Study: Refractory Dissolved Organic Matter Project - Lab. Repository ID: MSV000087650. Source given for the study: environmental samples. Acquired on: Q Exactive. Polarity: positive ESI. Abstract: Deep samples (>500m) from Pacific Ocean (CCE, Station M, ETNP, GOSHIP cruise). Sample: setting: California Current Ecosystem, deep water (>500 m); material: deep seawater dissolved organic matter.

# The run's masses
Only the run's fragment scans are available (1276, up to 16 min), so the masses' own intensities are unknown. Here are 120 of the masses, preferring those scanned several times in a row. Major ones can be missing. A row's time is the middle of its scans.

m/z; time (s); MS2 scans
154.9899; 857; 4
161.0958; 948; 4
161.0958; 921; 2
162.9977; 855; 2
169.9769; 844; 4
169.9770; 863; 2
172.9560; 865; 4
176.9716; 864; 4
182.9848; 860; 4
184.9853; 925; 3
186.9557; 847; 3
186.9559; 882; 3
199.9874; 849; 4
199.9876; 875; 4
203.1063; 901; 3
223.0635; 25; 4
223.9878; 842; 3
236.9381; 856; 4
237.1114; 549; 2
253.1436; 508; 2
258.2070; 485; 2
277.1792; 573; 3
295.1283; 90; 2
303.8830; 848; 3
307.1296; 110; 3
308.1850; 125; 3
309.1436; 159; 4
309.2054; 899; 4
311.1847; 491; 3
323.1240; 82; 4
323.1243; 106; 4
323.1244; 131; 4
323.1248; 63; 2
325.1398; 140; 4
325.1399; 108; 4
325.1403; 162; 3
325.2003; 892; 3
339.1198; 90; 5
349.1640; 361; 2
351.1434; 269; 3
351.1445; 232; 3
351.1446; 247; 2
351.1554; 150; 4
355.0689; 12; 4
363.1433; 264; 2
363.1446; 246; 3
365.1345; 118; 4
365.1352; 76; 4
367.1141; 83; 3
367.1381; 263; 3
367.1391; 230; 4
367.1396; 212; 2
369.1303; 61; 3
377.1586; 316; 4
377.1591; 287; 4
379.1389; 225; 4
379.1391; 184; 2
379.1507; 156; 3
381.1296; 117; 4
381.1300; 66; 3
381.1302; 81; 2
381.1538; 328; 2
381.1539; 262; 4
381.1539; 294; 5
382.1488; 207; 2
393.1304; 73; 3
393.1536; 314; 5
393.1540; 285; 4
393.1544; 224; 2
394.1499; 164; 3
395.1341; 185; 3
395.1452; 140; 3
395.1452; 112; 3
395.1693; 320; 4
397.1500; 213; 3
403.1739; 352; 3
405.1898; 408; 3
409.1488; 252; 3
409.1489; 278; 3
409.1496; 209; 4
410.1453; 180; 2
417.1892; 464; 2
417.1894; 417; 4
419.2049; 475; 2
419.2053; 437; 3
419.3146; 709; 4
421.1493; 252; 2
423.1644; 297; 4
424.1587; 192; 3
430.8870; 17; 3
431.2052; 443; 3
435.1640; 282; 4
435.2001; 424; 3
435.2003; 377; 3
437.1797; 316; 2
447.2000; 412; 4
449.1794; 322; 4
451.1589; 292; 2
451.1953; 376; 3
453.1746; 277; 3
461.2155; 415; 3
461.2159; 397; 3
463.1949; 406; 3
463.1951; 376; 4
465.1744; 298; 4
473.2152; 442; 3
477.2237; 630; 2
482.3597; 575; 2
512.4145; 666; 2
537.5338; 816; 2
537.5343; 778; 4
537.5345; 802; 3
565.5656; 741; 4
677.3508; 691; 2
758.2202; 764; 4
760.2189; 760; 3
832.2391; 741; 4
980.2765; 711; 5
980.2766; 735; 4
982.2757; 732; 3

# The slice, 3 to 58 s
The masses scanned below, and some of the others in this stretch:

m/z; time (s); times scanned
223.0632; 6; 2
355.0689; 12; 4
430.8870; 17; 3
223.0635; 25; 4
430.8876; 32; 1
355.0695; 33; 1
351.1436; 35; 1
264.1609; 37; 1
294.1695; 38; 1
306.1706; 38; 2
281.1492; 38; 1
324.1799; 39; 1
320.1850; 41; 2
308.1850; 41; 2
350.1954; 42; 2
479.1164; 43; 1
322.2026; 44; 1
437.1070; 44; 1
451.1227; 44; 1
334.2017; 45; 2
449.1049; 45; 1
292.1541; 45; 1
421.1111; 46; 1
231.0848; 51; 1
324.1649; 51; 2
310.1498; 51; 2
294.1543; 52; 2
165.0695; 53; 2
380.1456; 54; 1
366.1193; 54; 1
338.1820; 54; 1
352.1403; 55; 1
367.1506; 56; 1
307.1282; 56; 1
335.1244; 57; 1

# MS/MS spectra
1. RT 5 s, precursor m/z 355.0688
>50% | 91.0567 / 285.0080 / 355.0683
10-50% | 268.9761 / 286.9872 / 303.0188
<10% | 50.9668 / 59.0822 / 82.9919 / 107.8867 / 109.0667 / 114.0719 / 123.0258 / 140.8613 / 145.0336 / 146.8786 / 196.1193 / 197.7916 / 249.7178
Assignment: Reads as siloxane background ion. This scan alone may not settle the call. Estimated probability 0.93.

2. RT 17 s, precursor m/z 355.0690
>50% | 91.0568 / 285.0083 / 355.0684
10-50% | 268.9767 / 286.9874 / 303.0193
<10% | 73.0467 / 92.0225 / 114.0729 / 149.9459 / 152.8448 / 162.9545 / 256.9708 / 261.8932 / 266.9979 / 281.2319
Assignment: Reads as siloxane background ion. Estimated probability 0.95.

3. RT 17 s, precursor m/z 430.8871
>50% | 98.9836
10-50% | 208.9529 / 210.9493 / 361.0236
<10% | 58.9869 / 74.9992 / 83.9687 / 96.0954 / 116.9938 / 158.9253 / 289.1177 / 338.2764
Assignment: Reads as inorganic or metal-containing ion. Estimated probability 0.80.

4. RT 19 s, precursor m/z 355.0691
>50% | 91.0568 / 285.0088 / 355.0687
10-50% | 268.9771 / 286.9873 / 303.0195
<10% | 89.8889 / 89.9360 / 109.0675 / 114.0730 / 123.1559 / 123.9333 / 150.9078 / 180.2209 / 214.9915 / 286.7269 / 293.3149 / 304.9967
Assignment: Reads as siloxane background ion. This scan alone may not settle the call. Estimated probability 0.93.

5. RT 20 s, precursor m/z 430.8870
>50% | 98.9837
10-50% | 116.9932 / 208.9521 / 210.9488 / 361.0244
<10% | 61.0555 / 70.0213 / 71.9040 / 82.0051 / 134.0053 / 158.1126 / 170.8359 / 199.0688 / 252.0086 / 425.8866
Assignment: Reads as inorganic or metal-containing ion. Estimated probability 0.80.

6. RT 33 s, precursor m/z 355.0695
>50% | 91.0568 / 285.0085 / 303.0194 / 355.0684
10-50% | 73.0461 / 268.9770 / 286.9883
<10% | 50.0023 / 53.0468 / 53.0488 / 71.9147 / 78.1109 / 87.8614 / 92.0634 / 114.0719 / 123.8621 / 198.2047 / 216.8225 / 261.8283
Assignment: Reads as siloxane background ion. This scan alone may not settle the call. Estimated probability 0.93.

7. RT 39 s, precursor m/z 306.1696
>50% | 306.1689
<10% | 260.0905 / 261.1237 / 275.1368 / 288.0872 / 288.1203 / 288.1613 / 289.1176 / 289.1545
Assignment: Tentative composition C17H24NO4+. This scan alone may not settle the call.

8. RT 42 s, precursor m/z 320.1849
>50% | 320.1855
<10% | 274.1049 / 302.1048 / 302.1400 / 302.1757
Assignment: Tentative composition C18H26NO4+. This scan alone may not settle the call.

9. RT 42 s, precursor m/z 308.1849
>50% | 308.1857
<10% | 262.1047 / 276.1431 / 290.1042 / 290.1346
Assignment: Tentative composition C17H26NO4+.

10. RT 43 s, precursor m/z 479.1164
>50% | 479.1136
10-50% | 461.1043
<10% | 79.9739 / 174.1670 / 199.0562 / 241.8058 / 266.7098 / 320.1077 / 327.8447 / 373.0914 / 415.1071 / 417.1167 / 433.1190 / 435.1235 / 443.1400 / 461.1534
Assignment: Neutral losses: H2O to 461.1043, HCl to 443.1400. No confident formula. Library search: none.

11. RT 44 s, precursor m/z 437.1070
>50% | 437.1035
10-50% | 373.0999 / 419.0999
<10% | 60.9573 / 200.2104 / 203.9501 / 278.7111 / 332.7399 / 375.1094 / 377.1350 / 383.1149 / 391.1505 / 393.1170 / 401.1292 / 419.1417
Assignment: Neutral losses: HCl to 401.1292, CO2 to 393.1170. No confident formula. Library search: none.

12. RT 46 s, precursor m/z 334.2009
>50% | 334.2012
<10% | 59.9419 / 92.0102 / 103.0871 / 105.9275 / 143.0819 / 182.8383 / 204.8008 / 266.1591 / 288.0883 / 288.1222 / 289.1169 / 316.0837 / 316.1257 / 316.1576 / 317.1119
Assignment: Tentative composition C19H28NO4+. This scan alone may not settle the call.

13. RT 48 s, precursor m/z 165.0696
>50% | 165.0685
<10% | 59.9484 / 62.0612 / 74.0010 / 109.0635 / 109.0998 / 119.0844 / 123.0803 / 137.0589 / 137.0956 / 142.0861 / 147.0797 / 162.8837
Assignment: No confident formula. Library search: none.

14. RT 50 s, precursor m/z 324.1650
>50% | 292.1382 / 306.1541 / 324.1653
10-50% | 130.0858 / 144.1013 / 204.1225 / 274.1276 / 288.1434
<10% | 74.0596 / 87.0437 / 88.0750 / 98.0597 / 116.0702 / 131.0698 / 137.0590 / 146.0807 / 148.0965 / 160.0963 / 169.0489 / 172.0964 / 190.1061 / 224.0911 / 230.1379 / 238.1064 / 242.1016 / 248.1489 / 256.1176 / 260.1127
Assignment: Likely formula C13H25NO8 ([M+H]+, ion C13H26NO8+). Estimated probability 0.97.
Assigned peaks:
- 324.1653 C13H26NO8+ precursor
- 306.1541 C13H24NO7+ (loss of H2O)
- 292.1382 C12H22NO7+ (loss of CH4O)
- 288.1434 C13H22NO6+ (loss of 2 H2O)
- 274.1276 C12H20NO6+
- 260.1127 C11H18NO6+
- 256.1176 C12H18NO5+
- 248.1489 C11H22NO5+ (loss of C2H4O3)
- 242.1016 C11H16NO5+
- 230.1379 C11H20NO4+ (loss of C2H6O4)
- 204.1225 C9H18NO4+
- 172.0964 C8H14NO3+
- 160.0963 C7H14NO3+
- 148.0965 C6H14NO3+
- 144.1013 C7H14NO2+
- 131.0698 C6H11O3+
- 130.0858 C6H12NO2+
- 116.0702 C5H10NO2+
- 98.0597 C5H8NO+
- 74.0596 C3H8NO+

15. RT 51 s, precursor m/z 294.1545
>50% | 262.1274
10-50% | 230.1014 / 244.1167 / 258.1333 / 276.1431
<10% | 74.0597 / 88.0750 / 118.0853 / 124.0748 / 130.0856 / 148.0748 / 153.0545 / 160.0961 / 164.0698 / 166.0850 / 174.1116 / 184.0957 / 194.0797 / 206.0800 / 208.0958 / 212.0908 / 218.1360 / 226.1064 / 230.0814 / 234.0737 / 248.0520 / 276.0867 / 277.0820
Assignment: Tentative composition C12H24NO7+. This scan alone may not settle the call. Estimated probability 0.73.
Assigned peaks:
- 276.1431 C12H22NO6+ (loss of H2O)
- 262.1274 C11H20NO6+ (loss of CH4O)
- 258.1333 C12H20NO5+ (loss of 2 H2O)
- 244.1167 C11H18NO5+
- 230.1014 C10H16NO5+
- 226.1064 C11H16NO4+
- 212.0908 C10H14NO4+
- 208.0958 C11H14NO3+
- 160.0961 C7H14NO3+
- 148.0748 C9H10NO+
- 124.0748 C7H10NO+
- 118.0853 C5H12NO2+

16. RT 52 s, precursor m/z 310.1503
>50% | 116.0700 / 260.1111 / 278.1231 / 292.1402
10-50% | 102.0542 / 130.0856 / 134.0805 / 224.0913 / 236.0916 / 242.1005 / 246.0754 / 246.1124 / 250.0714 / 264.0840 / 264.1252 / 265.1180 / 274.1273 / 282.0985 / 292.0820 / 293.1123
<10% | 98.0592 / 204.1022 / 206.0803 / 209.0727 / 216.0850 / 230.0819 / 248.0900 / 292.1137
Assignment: Likely formula C12H23NO8 ([M+H]+, ion C12H24NO8+). Estimated probability 0.93.
Assigned peaks:
- 278.1231 C11H20NO7+ (loss of CH4O)
- 274.1273 C12H20NO6+ (loss of 2 H2O)
- 260.1111 C11H18NO6+
- 242.1005 C11H16NO5+
- 224.0913 C11H14NO4+
- 216.0850 C9H14NO5+
- 206.0803 C11H12NO3+
- 134.0805 C5H12NO3+
- 130.0856 C6H12NO2+
- 116.0700 C5H10NO2+
- 102.0542 C4H8NO2+
- 98.0592 C5H8NO+

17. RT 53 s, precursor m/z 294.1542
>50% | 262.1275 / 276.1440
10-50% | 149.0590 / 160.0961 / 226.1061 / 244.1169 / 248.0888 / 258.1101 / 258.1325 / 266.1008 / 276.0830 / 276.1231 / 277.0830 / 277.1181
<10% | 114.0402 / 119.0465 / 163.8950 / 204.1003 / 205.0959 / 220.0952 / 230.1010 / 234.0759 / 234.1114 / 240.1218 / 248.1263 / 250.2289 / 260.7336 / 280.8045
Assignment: Likely formula C12H23NO7 ([M+H]+, ion C12H24NO7+). This scan alone may not settle the call. Estimated probability 0.80.
Assigned peaks:
- 276.1440 C12H22NO6+ (loss of H2O)
- 262.1275 C11H20NO6+ (loss of CH4O)
- 258.1325 C12H20NO5+ (loss of 2 H2O)
- 244.1169 C11H18NO5+
- 240.1218 C12H18NO4+ (loss of 3 H2O)
- 230.1010 C10H16NO5+
- 226.1061 C11H16NO4+
- 204.1003 C12H14NO2+
- 160.0961 C7H14NO3+
- 149.0590 C9H9O2+
Ranked candidates for C12H23NO7 [M+H]+:
- COC1OC(C)C(NC(=O)C(O)CCO)C(O)C1OC, p=0.07
- COC1OC(CO)C(O)C(O)C1CC1NCC(O)C1O, p=0.06
- something else, p=0.87

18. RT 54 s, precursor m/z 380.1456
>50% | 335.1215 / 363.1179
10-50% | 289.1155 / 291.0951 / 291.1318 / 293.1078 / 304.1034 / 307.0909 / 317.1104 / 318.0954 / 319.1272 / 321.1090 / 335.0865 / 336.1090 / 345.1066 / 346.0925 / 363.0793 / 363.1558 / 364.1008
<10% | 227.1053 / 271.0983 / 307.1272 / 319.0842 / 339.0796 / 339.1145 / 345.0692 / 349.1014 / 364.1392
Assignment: Neutral losses: NH3 to 363.1179, C2H7N to 335.0865. No confident formula. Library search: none.

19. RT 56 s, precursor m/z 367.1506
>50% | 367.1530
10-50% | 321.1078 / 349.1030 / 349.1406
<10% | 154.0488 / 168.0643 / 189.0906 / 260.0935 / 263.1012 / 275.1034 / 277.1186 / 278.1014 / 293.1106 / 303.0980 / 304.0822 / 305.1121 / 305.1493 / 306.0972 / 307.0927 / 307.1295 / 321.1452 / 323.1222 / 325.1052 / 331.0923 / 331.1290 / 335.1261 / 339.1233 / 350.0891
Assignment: Neutral losses: H2O to 349.1406, 2 H2O to 331.1290, CH2O2 to 321.1452, C2H6O to 321.1078. Low-mass fragments fit 168.0643 C8H10NO3+, 154.0488 C7H8NO3+. No confident formula. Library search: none.

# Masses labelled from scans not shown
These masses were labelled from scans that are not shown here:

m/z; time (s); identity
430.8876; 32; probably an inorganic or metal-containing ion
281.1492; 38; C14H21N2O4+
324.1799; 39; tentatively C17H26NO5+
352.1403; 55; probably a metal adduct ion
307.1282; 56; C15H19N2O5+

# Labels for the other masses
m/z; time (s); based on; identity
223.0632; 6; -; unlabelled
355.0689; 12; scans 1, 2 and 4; probably a siloxane background ion
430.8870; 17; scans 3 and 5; probably an inorganic or metal-containing ion
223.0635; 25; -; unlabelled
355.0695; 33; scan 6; probably a siloxane background ion
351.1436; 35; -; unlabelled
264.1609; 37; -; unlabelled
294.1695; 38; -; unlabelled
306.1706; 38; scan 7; tentatively C17H24NO4+
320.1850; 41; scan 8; tentatively C18H26NO4+
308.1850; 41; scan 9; tentatively C17H26NO4+
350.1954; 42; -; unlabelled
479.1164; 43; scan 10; unlabelled
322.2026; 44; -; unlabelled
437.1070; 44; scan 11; unlabelled
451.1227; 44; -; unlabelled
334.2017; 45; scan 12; tentatively C19H28NO4+
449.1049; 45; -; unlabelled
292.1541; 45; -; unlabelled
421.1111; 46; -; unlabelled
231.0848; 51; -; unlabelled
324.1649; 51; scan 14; probably C13H25NO8 [M+H]+
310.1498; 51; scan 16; probably C12H23NO8 [M+H]+
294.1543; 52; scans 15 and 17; probably C12H23NO7 [M+H]+
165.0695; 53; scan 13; unlabelled
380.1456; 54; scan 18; unlabelled
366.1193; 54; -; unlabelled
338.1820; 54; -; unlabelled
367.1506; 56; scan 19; unlabelled
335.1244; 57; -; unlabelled